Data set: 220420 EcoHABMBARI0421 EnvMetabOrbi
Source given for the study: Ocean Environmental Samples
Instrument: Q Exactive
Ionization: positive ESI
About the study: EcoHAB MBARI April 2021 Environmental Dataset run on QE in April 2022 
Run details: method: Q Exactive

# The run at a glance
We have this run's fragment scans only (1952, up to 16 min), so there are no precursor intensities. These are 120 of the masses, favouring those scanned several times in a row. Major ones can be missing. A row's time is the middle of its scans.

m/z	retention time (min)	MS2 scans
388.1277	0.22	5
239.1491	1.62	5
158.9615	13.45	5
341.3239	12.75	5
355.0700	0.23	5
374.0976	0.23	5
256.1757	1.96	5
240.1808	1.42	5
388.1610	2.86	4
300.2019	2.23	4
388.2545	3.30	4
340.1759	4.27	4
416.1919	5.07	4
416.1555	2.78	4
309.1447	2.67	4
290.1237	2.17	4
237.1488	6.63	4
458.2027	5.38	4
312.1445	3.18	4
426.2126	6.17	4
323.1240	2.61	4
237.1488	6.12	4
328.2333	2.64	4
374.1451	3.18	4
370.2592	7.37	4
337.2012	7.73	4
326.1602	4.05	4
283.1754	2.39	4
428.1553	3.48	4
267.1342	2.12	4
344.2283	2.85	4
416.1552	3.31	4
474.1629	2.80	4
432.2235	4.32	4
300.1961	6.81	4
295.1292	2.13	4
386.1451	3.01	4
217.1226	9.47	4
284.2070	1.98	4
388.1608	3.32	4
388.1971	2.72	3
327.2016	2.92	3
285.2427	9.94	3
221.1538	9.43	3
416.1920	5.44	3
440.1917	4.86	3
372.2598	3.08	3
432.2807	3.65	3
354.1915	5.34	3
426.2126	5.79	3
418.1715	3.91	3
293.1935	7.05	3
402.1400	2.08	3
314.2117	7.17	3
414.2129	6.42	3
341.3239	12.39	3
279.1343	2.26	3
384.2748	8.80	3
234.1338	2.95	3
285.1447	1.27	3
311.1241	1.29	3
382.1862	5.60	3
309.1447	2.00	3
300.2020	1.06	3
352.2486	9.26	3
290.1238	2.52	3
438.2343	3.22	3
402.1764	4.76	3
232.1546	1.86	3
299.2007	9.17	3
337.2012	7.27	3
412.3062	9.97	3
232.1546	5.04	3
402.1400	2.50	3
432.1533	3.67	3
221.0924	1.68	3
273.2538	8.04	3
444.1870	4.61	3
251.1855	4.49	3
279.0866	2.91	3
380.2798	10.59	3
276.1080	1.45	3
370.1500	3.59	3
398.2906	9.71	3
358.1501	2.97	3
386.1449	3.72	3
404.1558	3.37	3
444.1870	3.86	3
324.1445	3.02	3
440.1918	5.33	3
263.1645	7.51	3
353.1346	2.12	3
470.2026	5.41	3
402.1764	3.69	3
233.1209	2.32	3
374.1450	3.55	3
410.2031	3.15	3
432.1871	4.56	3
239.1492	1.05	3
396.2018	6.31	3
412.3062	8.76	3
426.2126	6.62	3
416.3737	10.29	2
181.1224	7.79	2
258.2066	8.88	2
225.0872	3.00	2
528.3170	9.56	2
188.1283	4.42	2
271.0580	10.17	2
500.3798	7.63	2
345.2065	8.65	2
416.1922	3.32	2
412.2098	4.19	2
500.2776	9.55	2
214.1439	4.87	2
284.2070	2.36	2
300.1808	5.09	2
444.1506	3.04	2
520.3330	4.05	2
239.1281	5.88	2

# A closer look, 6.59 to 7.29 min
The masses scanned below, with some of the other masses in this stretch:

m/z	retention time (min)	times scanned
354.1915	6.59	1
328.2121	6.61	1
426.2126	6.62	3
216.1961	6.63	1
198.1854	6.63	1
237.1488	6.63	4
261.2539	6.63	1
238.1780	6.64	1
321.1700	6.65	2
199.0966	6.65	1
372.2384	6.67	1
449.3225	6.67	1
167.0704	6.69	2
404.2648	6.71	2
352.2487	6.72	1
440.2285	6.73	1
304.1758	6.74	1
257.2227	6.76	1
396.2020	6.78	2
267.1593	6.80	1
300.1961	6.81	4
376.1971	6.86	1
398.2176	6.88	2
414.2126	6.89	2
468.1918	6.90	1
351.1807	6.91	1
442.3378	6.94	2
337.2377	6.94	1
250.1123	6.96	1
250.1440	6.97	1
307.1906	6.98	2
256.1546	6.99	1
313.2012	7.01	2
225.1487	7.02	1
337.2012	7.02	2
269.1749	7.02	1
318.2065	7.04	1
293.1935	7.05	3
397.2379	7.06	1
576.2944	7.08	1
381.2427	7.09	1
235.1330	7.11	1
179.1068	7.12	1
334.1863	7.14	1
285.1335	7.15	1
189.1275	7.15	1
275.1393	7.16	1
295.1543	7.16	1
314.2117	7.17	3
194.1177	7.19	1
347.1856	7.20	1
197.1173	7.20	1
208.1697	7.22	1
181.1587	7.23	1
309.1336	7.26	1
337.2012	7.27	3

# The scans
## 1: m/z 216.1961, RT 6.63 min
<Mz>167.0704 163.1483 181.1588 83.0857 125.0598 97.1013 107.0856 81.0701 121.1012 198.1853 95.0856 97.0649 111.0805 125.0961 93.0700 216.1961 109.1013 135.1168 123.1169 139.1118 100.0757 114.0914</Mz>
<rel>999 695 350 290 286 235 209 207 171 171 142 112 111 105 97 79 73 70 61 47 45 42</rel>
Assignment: The ion is C12H26NO2+.
Peak assignments: m/z 81.0701 C6H9+; m/z 83.0857 C6H11+ (loss of C6H15NO2); m/z 93.0700 C7H9+; m/z 95.0856 C7H11+; m/z 97.0649 C6H9O+; m/z 97.1013 C7H13+ (loss of C5H13NO2); m/z 100.0757 C5H10NO+ (loss of C7H16O); m/z 107.0856 C8H11+; m/z 109.1013 C8H13+; m/z 111.0805 C7H11O+; m/z 114.0914 C6H12NO+ (loss of C6H14O); m/z 121.1012 C9H13+; m/z 123.1169 C9H15+; m/z 135.1168 C10H15+; m/z 139.1118 C9H15O+; m/z 163.1483 C12H19+ (loss of 2 H2O + NH3); m/z 181.1588 C12H21O+ (loss of H2O + NH3); m/z 198.1853 C12H24NO+ (loss of H2O); m/z 216.1961 C12H26NO2+ precursor

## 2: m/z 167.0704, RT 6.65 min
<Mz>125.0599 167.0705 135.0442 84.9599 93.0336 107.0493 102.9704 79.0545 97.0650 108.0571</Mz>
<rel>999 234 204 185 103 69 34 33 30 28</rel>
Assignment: The ion is C9H11O3+.
Peak assignments: m/z 93.0336 C6H5O+ (loss of C3H6O2); m/z 107.0493 C7H7O+ (loss of C2H4O2); m/z 125.0599 C7H9O2+ (loss of C2H2O); m/z 135.0442 C8H7O2+ (loss of CH4O); m/z 167.0705 C9H11O3+ precursor

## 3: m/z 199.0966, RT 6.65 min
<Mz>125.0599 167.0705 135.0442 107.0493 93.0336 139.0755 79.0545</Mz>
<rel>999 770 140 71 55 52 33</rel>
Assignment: C10H15O4+; most likely C10H14O4 as [M+H]+. No structure assigned.
Peak assignments: m/z 93.0336 C6H5O+ (loss of C4H10O3); m/z 107.0493 C7H7O+ (loss of C3H8O3); m/z 125.0599 C7H9O2+ (loss of C3H6O2); m/z 135.0442 C8H7O2+; m/z 139.0755 C8H11O2+ (loss of C2H4O2); m/z 167.0705 C9H11O3+ (loss of CH4O)

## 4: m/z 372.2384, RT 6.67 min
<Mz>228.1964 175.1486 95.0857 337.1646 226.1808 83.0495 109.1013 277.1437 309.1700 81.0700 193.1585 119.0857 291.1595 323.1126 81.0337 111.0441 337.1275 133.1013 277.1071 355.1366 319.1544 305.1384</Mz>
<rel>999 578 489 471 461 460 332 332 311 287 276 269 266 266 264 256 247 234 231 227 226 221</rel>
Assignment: Losses from the precursor: C6H10O4 to 226.1808. Ranked ion formulas (unconfirmed): C19H34NO6+ 0.79. Top candidate: [M+NH4]+ of C19H30O6. Under C19H34NO6+: fragment formulas: 309.1700 C17H25O5+, 291.1595 C17H23O4+, 277.1437 C16H21O4+, 228.1964 C13H26NO2+, 226.1808 C13H24NO2+, 193.1585 C13H21O+, 175.1486 C13H19+, 133.1013 C10H13+, 119.0857 C9H11+, 111.0441 C6H7O2+, 109.1013 C8H13+, 95.0857 C7H11+, 83.0495 C5H7O+, 81.0700 C6H9+, 81.0337 C5H5O+.

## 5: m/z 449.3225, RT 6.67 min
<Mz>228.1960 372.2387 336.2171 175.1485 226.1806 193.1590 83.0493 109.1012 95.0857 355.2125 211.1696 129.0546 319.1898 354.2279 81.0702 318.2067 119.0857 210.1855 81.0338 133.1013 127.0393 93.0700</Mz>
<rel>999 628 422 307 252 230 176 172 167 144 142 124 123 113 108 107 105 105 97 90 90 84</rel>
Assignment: Ranked ion formulas (unconfirmed): C22H45N2O7+ 0.53. Under C22H45N2O7+: fragment formulas: 372.2387 C19H34NO6+, 354.2279 C19H32NO5+, 336.2171 C19H30NO4+, 318.2067 C19H28NO3+, 228.1960 C13H26NO2+, 226.1806 C13H24NO2+, 211.1696 C13H23O2+, 210.1855 C13H24NO+, 193.1590 C13H21O+, 175.1485 C13H19+, 133.1013 C10H13+, 129.0546 C6H9O3+, 127.0393 C6H7O3+, 119.0857 C9H11+, 109.1012 C8H13+, 95.0857 C7H11+, 93.0700 C7H9+, 83.0493 C5H7O+, 81.0702 C6H9+, 81.0338 C5H5O+.

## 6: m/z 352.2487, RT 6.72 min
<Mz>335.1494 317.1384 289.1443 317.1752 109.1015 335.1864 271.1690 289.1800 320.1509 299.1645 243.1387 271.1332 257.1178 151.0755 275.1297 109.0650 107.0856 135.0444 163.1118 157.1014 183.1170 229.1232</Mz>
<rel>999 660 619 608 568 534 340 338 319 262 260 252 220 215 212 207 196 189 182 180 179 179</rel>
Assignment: Best ion formula, uncertain: C20H34NO4+. The call may need more than this one scan. Much of the strong signal is not assigned to this ion.

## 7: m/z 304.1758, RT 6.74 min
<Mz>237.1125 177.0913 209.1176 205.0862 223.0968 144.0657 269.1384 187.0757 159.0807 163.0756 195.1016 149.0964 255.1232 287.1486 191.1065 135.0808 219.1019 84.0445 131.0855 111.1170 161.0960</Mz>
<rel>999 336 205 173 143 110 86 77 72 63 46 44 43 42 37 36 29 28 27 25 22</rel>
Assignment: The ion is C14H26NO6+.
Peak assignments: m/z 149.0964 C10H13O+; m/z 159.0807 C11H11O+; m/z 163.0756 C10H11O2+; m/z 177.0913 C11H13O2+; m/z 187.0757 C12H11O2+; m/z 195.1016 C11H15O3+; m/z 205.0862 C12H13O3+; m/z 209.1176 C12H17O3+; m/z 223.0968 C12H15O4+; m/z 237.1125 C13H17O4+; m/z 255.1232 C13H19O5+; m/z 269.1384 C14H21O5+ (loss of H2O + NH3); m/z 287.1486 C14H23O6+ (loss of NH3)

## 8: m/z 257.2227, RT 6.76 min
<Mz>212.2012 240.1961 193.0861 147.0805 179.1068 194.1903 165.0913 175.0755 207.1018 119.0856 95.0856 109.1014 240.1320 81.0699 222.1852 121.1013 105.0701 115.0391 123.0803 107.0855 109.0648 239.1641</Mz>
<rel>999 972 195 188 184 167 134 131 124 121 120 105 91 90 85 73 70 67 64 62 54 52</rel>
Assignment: The ion is C14H29N2O2+.
Peak assignments: m/z 81.0699 C6H9+ (loss of C8H20N2O2); m/z 95.0856 C7H11+ (loss of C7H18N2O2); m/z 105.0701 C8H9+; m/z 107.0855 C8H11+; m/z 109.0648 C7H9O+; m/z 109.1014 C8H13+ (loss of C6H16N2O2); m/z 119.0856 C9H11+; m/z 121.1013 C9H13+; m/z 123.0803 C8H11O+; m/z 194.1903 C13H24N+ (loss of CH5NO2); m/z 212.2012 C13H26NO+ (loss of CH3NO); m/z 222.1852 C14H24NO+ (loss of H2O + NH3); m/z 240.1961 C14H26NO2+ (loss of NH3)

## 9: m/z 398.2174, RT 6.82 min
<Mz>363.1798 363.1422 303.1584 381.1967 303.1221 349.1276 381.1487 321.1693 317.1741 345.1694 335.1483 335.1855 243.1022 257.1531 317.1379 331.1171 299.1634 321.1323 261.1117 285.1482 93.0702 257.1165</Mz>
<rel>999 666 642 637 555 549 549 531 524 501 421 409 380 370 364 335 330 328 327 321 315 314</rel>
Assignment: C20H32NO7+; most likely C20H28O7 as [M+NH4]+. No structure assigned.

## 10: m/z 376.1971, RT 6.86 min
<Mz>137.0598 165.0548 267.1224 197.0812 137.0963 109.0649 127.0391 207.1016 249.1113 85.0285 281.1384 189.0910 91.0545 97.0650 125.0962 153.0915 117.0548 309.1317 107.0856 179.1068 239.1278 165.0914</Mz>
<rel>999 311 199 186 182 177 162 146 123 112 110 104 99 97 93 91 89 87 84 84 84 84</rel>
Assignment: Best ion formula, uncertain: C17H30NO8+.
Peak assignments: m/z 85.0285 C4H5O2+; m/z 91.0545 C7H7+; m/z 97.0650 C6H9O+; m/z 107.0856 C8H11+; m/z 109.0649 C7H9O+; m/z 117.0548 C5H9O3+; m/z 125.0962 C8H13O+; m/z 127.0391 C6H7O3+; m/z 137.0598 C8H9O2+; m/z 137.0963 C9H13O+; m/z 153.0915 C9H13O2+; m/z 165.0548 C9H9O3+; m/z 165.0914 C10H13O2+; m/z 179.1068 C11H15O2+ (loss of C6H15NO6); m/z 189.0910 C12H13O2+; m/z 197.0812 C10H13O4+ (loss of C7H17NO4); m/z 239.1278 C13H19O4+ (loss of C4H11NO4); m/z 267.1224 C14H19O5+; m/z 281.1384 C15H21O5+

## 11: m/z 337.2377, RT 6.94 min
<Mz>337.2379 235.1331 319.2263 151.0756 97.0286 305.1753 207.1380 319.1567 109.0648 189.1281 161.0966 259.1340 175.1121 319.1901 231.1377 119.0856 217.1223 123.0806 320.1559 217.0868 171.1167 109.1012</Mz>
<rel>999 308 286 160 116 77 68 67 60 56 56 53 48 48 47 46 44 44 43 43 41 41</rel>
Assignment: [M+H]+ of C20H32O4; a weak lead is PGB1, CCCCCC(O)C=CC1=C(CCCCCCC(=O)O)C(=O)CC1 or something close to it.
Chance of each structure for C20H32O4 [M+H]+: PGB1, CCCCCC(O)C=CC1=C(CCCCCCC(=O)O)C(=O)CC1, p=13%; other, p=87%
Peak assignments: m/z 97.0286 C5H5O2+; m/z 109.0648 C7H9O+; m/z 109.1012 C8H13+; m/z 119.0856 C9H11+; m/z 123.0806 C8H11O+; m/z 151.0756 C9H11O2+ (loss of C11H22O2); m/z 161.0966 C11H13O+ (loss of C9H20O3); m/z 171.1167 C13H15+; m/z 175.1121 C12H15O+ (loss of C8H18O3); m/z 189.1281 C13H17O+ (loss of C7H16O3); m/z 207.1380 C13H19O2+ (loss of C7H14O2); m/z 235.1331 C14H19O3+ (loss of C6H14O); m/z 319.2263 C20H31O3+ (loss of H2O); m/z 337.2379 C20H33O4+ precursor

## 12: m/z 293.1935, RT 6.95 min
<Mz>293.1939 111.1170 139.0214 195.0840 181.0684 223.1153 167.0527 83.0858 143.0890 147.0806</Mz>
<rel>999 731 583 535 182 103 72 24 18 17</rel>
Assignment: The ion is C18H29OS+.
Peak assignments: m/z 111.1170 C8H15+ (loss of C10H14OS); m/z 139.0214 C7H7OS+ (loss of C11H22); m/z 167.0527 C9H11OS+ (loss of C9H18); m/z 181.0684 C10H13OS+ (loss of C8H16); m/z 195.0840 C11H15OS+ (loss of C7H14); m/z 223.1153 C13H19OS+ (loss of C5H10); m/z 293.1939 C18H29OS+ precursor

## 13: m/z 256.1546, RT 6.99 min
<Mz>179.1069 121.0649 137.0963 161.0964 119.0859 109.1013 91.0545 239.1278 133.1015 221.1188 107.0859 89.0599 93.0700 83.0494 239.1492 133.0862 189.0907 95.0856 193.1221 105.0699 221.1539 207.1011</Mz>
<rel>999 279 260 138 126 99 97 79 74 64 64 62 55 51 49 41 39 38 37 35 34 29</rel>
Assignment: The ion is C13H22NO4+.
Peak assignments: m/z 83.0494 C5H7O+ (loss of C8H15NO3); m/z 89.0599 C4H9O2+ (loss of C9H13NO2); m/z 91.0545 C7H7+ (loss of C6H15NO4); m/z 93.0700 C7H9+ (loss of C6H13NO4); m/z 107.0859 C8H11+ (loss of C5H11NO4); m/z 109.1013 C8H13+ (loss of C5H9NO4); m/z 119.0859 C9H11+ (loss of C4H11NO4); m/z 121.0649 C8H9O+ (loss of C5H13NO3); m/z 133.0862 C6H13O3+ (loss of C7H9NO); m/z 133.1015 C10H13+ (loss of C3H9NO4); m/z 137.0963 C9H13O+ (loss of C4H9NO3); m/z 161.0964 C11H13O+; m/z 179.1069 C11H15O2+ (loss of C2H7NO2); m/z 239.1278 C13H19O4+ (loss of NH3)

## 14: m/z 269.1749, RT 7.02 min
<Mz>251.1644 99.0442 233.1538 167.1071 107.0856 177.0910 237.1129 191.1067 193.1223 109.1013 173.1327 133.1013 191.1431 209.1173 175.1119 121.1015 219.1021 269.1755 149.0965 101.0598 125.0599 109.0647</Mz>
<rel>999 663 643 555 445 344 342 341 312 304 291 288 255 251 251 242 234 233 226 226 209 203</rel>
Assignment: The ion is C15H25O4+.
Peak assignments: m/z 99.0442 C5H7O2+ (loss of C10H18O2); m/z 101.0598 C5H9O2+ (loss of C10H16O2); m/z 107.0856 C8H11+ (loss of C7H14O4); m/z 109.0647 C7H9O+ (loss of C8H16O3); m/z 109.1013 C8H13+ (loss of C7H12O4); m/z 121.1015 C9H13+ (loss of C6H12O4); m/z 125.0599 C7H9O2+ (loss of C8H16O2); m/z 133.1013 C10H13+ (loss of C5H12O4); m/z 149.0965 C10H13O+ (loss of C5H12O3); m/z 167.1071 C10H15O2+ (loss of C5H10O2); m/z 173.1327 C13H17+; m/z 175.1119 C12H15O+; m/z 191.1067 C12H15O2+; m/z 191.1431 C13H19O+ (loss of C2H6O3); m/z 193.1223 C12H17O2+ (loss of C3H8O2); m/z 209.1173 C12H17O3+ (loss of C3H8O); m/z 233.1538 C15H21O2+ (loss of 2 H2O); m/z 251.1644 C15H23O3+ (loss of H2O); m/z 269.1755 C15H25O4+ precursor

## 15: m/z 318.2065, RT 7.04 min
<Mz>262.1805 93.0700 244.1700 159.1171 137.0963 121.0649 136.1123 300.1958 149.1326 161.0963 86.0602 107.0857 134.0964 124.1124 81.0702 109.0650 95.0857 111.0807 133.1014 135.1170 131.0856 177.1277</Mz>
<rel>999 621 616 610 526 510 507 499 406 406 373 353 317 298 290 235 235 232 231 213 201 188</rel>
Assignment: The ion is C19H28NO3+.
Peak assignments: m/z 81.0702 C6H9+; m/z 86.0602 C4H8NO+; m/z 93.0700 C7H9+; m/z 95.0857 C7H11+; m/z 107.0857 C8H11+; m/z 109.0650 C7H9O+; m/z 111.0807 C7H11O+; m/z 121.0649 C8H9O+ (loss of C11H19NO2); m/z 124.1124 C8H14N+ (loss of C11H14O3); m/z 131.0856 C10H11+ (loss of C9H17NO3); m/z 133.1014 C10H13+ (loss of C9H15NO3); m/z 134.0964 C9H12N+ (loss of C10H16O3); m/z 135.1170 C10H15+ (loss of C9H13NO3); m/z 136.1123 C9H14N+ (loss of C10H14O3); m/z 137.0963 C9H13O+ (loss of C10H15NO2); m/z 149.1326 C11H17+ (loss of C8H11NO3); m/z 159.1171 C12H15+ (loss of C7H13NO3); m/z 161.0963 C11H13O+ (loss of C8H15NO2); m/z 177.1277 C12H17O+ (loss of C7H11NO2); m/z 244.1700 C16H22NO+ (loss of C3H6O2); m/z 262.1805 C16H24NO2+ (loss of C3H4O); m/z 300.1958 C19H26NO2+ (loss of H2O)

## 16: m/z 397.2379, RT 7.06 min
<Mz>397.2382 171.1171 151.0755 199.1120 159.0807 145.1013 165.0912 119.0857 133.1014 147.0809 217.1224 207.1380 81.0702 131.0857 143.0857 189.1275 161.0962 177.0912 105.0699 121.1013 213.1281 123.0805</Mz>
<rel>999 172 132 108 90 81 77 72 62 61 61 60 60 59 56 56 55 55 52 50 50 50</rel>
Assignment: The ion is C25H33O4+.
Peak assignments: m/z 81.0702 C6H9+; m/z 105.0699 C8H9+; m/z 119.0857 C9H11+; m/z 121.1013 C9H13+; m/z 123.0805 C8H11O+; m/z 131.0857 C10H11+; m/z 133.1014 C10H13+; m/z 143.0857 C11H11+; m/z 145.1013 C11H13+; m/z 147.0809 C10H11O+; m/z 151.0755 C9H11O2+; m/z 159.0807 C11H11O+; m/z 161.0962 C11H13O+; m/z 165.0912 C10H13O2+; m/z 171.1171 C13H15+; m/z 177.0912 C11H13O2+; m/z 189.1275 C13H17O+; m/z 199.1120 C14H15O+ (loss of C11H18O3); m/z 207.1380 C13H19O2+ (loss of C12H14O2); m/z 213.1281 C15H17O+ (loss of C10H16O3); m/z 217.1224 C14H17O2+ (loss of C11H16O2); m/z 397.2382 C25H33O4+ precursor

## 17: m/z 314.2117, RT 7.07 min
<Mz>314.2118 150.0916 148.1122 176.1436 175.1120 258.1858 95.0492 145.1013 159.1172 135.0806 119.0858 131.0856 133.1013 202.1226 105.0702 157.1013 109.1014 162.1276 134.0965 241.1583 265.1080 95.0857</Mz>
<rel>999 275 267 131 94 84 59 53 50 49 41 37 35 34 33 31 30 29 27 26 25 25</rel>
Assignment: Best ion formula, uncertain: C20H28NO2+.
Peak assignments: m/z 95.0492 C6H7O+; m/z 95.0857 C7H11+; m/z 105.0702 C8H9+; m/z 109.1014 C8H13+; m/z 119.0858 C9H11+ (loss of C11H17NO2); m/z 131.0856 C10H11+ (loss of C10H17NO2); m/z 133.1013 C10H13+ (loss of C10H15NO2); m/z 134.0965 C9H12N+ (loss of C11H16O2); m/z 135.0806 C9H11O+ (loss of C11H17NO); m/z 145.1013 C11H13+ (loss of C9H15NO2); m/z 148.1122 C10H14N+ (loss of C10H14O2); m/z 150.0916 C9H12NO+ (loss of C11H16O); m/z 157.1013 C12H13+ (loss of C8H15NO2); m/z 159.1172 C12H15+ (loss of C8H13NO2); m/z 162.1276 C11H16N+ (loss of C9H12O2); m/z 175.1120 C12H15O+ (loss of C8H13NO); m/z 176.1436 C12H18N+ (loss of C8H10O2); m/z 202.1226 C13H16NO+ (loss of C7H12O); m/z 241.1583 C17H21O+ (loss of C3H7NO); m/z 258.1858 C17H24NO+ (loss of C3H4O); m/z 314.2118 C20H28NO2+ precursor

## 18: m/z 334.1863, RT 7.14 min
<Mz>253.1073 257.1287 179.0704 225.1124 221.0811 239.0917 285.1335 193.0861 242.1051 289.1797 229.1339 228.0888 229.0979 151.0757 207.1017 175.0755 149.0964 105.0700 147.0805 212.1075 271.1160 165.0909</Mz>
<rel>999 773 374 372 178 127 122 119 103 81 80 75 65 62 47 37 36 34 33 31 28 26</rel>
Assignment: C15H28NO7+; most likely C15H24O7 as [M+NH4]+. No structure assigned.
Peak assignments: m/z 151.0757 C9H11O2+; m/z 179.0704 C10H11O3+; m/z 207.1017 C12H15O3+; m/z 221.0811 C12H13O4+; m/z 225.1124 C12H17O4+; m/z 239.0917 C12H15O5+; m/z 253.1073 C13H17O5+; m/z 285.1335 C14H21O6+

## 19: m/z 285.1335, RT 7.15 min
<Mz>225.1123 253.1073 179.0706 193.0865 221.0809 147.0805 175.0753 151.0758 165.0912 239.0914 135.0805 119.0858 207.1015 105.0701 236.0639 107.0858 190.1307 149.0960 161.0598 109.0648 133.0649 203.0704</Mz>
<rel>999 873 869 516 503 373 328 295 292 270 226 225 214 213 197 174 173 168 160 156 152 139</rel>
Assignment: C14H21O6+; most likely C14H20O6 as [M+H]+. No structure assigned.
Peak assignments: m/z 105.0701 C8H9+ (loss of C6H12O6); m/z 107.0858 C8H11+ (loss of C6H10O6); m/z 109.0648 C7H9O+ (loss of C7H12O5); m/z 119.0858 C9H11+ (loss of C5H10O6); m/z 133.0649 C9H9O+ (loss of C5H12O5); m/z 135.0805 C9H11O+ (loss of C5H10O5); m/z 147.0805 C10H11O+ (loss of C4H10O5); m/z 149.0960 C10H13O+ (loss of C4H8O5); m/z 151.0758 C9H11O2+ (loss of C5H10O4); m/z 165.0912 C10H13O2+ (loss of C4H8O4); m/z 175.0753 C11H11O2+; m/z 179.0706 C10H11O3+ (loss of C4H10O3); m/z 193.0865 C11H13O3+ (loss of C3H8O3); m/z 203.0704 C12H11O3+; m/z 207.1015 C12H15O3+ (loss of C2H6O3); m/z 221.0809 C12H13O4+; m/z 225.1123 C12H17O4+ (loss of C2H4O2); m/z 239.0914 C12H15O5+ (loss of C2H6O); m/z 253.1073 C13H17O5+ (loss of CH4O)

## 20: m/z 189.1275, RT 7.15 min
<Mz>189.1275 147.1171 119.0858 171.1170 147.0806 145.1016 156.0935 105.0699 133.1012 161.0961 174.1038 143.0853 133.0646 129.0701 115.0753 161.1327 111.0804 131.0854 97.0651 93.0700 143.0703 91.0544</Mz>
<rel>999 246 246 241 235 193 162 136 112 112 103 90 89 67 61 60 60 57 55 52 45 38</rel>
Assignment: The ion is C13H17O+.
Peak assignments: m/z 91.0544 C7H7+ (loss of C6H10O); m/z 93.0700 C7H9+ (loss of C6H8O); m/z 97.0651 C6H9O+ (loss of C7H8); m/z 105.0699 C8H9+ (loss of C5H8O); m/z 111.0804 C7H11O+ (loss of C6H6); m/z 119.0858 C9H11+ (loss of C4H6O); m/z 129.0701 C10H9+ (loss of C3H8O); m/z 131.0854 C10H11+ (loss of C3H6O); m/z 133.0646 C9H9O+ (loss of C4H8); m/z 133.1012 C10H13+ (loss of C3H4O); m/z 143.0853 C11H11+ (loss of C2H6O); m/z 145.1016 C11H13+ (loss of C2H4O); m/z 147.0806 C10H11O+ (loss of C3H6); m/z 147.1171 C11H15+ (loss of C2H2O); m/z 156.0935 C12H12+•; m/z 161.0961 C11H13O+ (loss of C2H4); m/z 161.1327 C12H17+ (loss of CO); m/z 171.1170 C13H15+ (loss of H2O); m/z 174.1038 C12H14O+•; m/z 189.1275 C13H17O+ precursor

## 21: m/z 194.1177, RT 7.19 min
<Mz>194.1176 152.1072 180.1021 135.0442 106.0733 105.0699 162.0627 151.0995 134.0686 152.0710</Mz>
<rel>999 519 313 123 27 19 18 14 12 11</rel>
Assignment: [M+H]+ of C11H15NO2; best candidate, uncertain: fusaric acid methyl ester, CCCCc1ccc(C(=O)OC)nc1. Class: Pyridines and derivatives.
Chance of each structure for C11H15NO2 [M+H]+: fusaric acid methyl ester, CCCCc1ccc(C(=O)OC)nc1, p=53%; other, p=47%
Peak assignments: m/z 135.0442 C8H7O2+ (loss of C3H9N); m/z 152.1072 C9H14NO+ (loss of C2H2O); m/z 180.1021 C10H14NO2+ (loss of CH2); m/z 194.1176 C11H16NO2+ precursor

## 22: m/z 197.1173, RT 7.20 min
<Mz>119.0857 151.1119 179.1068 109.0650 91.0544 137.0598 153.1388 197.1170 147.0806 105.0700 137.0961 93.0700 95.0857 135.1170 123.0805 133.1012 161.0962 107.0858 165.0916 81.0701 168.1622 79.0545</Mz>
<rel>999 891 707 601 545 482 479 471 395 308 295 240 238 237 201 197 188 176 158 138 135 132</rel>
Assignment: Level 3: related to the [M+H]+ ion of Methyl jasmonate, CCC=CCC1C(=O)CCC1CC(=O)OC, with -C2H4 (-28.0313 Da). Formula C11H16O3, [M+H]+. Treat the relationship as a lead only.
Peak assignments: m/z 79.0545 C6H7+ (loss of C5H10O3); m/z 81.0701 C6H9+ (loss of C5H8O3); m/z 91.0544 C7H7+ (loss of C4H10O3); m/z 93.0700 C7H9+ (loss of C4H8O3); m/z 95.0857 C7H11+ (loss of C4H6O3); m/z 105.0700 C8H9+ (loss of C3H8O3); m/z 107.0858 C8H11+ (loss of C3H6O3); m/z 109.0650 C7H9O+ (loss of C4H8O2); m/z 119.0857 C9H11+ (loss of C2H6O3); m/z 123.0805 C8H11O+ (loss of C3H6O2); m/z 133.1012 C10H13+ (loss of CH2O2 + H2O); m/z 137.0598 C8H9O2+ (loss of C3H8O); m/z 137.0961 C9H13O+ (loss of C2H4O2); m/z 147.0806 C10H11O+; m/z 151.1119 C10H15O+ (loss of CH2O2); m/z 161.0962 C11H13O+ (loss of 2 H2O); m/z 165.0916 C10H13O2+ (loss of CH4O); m/z 179.1068 C11H15O2+ (loss of H2O); m/z 197.1170 C11H17O3+ precursor

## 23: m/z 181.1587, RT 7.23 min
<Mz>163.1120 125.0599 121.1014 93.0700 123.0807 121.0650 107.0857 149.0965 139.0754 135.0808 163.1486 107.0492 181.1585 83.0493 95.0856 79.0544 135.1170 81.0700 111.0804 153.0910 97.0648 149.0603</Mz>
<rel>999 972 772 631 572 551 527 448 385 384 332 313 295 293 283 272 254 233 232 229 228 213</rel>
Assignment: The ion is C12H21O+.

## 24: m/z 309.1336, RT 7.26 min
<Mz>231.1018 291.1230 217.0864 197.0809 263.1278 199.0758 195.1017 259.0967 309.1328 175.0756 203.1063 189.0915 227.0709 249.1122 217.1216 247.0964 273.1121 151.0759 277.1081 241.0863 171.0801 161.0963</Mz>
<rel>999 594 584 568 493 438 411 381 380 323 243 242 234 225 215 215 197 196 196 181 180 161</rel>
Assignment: The ion is C16H21O6+. Class: Prenol lipids.
Peak assignments: m/z 151.0759 C9H11O2+ (loss of C7H10O4); m/z 161.0963 C11H13O+ (loss of C5H8O5); m/z 171.0801 C12H11O+ (loss of C4H10O5); m/z 175.0756 C11H11O2+ (loss of C5H10O4); m/z 189.0915 C12H13O2+ (loss of C4H8O4); m/z 195.1017 C11H15O3+ (loss of C5H6O3); m/z 197.0809 C10H13O4+ (loss of C6H8O2); m/z 199.0758 C13H11O2+; m/z 203.1063 C13H15O2+ (loss of C3H6O4); m/z 217.0864 C13H13O3+ (loss of C3H8O3); m/z 227.0709 C14H11O3+; m/z 231.1018 C14H15O3+ (loss of C2H6O3); m/z 241.0863 C15H13O3+; m/z 247.0964 C14H15O4+ (loss of C2H6O2); m/z 249.1122 C14H17O4+ (loss of C2H4O2); m/z 259.0967 C15H15O4+; m/z 263.1278 C15H19O4+ (loss of CH2O2); m/z 273.1121 C16H17O4+ (loss of 2 H2O); m/z 277.1081 C15H17O5+ (loss of CH4O); m/z 291.1230 C16H19O5+ (loss of H2O); m/z 309.1328 C16H21O6+ precursor

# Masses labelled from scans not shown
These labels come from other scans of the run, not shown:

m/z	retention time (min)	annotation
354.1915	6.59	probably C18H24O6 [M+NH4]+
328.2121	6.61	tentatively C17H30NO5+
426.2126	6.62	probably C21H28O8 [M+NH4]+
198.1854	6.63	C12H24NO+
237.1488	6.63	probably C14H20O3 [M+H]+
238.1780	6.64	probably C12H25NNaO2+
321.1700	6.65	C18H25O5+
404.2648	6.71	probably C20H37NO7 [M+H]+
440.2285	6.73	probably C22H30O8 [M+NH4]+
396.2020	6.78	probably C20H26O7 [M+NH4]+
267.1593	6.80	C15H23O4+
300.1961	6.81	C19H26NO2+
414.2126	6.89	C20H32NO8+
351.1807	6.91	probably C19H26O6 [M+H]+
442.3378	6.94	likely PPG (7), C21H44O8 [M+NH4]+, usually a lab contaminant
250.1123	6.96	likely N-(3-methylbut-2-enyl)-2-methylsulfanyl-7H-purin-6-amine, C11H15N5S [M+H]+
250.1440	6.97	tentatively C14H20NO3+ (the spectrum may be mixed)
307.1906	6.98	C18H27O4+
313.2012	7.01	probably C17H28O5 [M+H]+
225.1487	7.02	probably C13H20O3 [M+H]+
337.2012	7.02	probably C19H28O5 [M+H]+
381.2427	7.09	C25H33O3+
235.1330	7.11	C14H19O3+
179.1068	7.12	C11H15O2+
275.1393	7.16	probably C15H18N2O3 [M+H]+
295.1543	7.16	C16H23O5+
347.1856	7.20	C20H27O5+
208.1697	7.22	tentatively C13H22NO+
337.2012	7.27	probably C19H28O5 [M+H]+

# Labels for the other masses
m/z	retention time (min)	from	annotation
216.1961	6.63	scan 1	C12H26NO2+
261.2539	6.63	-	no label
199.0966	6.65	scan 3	probably C10H14O4 [M+H]+
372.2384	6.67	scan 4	no label
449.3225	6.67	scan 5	no label
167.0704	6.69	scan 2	C9H11O3+
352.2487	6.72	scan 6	tentatively C20H34NO4+ (the spectrum may be mixed)
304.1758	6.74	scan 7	C14H26NO6+
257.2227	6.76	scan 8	C14H29N2O2+
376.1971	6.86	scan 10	tentatively C17H30NO8+
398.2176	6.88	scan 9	probably C20H28O7 [M+NH4]+
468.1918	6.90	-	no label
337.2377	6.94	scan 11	tentatively PGB1 or an isomer, C20H32O4 [M+H]+
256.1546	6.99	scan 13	C13H22NO4+
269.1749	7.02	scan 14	C15H25O4+
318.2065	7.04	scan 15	C19H28NO3+
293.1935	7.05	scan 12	C18H29OS+
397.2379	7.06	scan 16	C25H33O4+
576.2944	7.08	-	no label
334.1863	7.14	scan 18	probably C15H24O7 [M+NH4]+
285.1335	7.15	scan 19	probably C14H20O6 [M+H]+
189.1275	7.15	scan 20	C13H17O+
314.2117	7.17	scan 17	tentatively C20H28NO2+
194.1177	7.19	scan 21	tentatively fusaric acid methyl ester, C11H15NO2 [M+H]+
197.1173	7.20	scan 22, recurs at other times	probably C11H16O3 [M+H]+ (perhaps background, or a peak's tail)
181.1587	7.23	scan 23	probably C12H21O+
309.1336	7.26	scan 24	C16H21O6+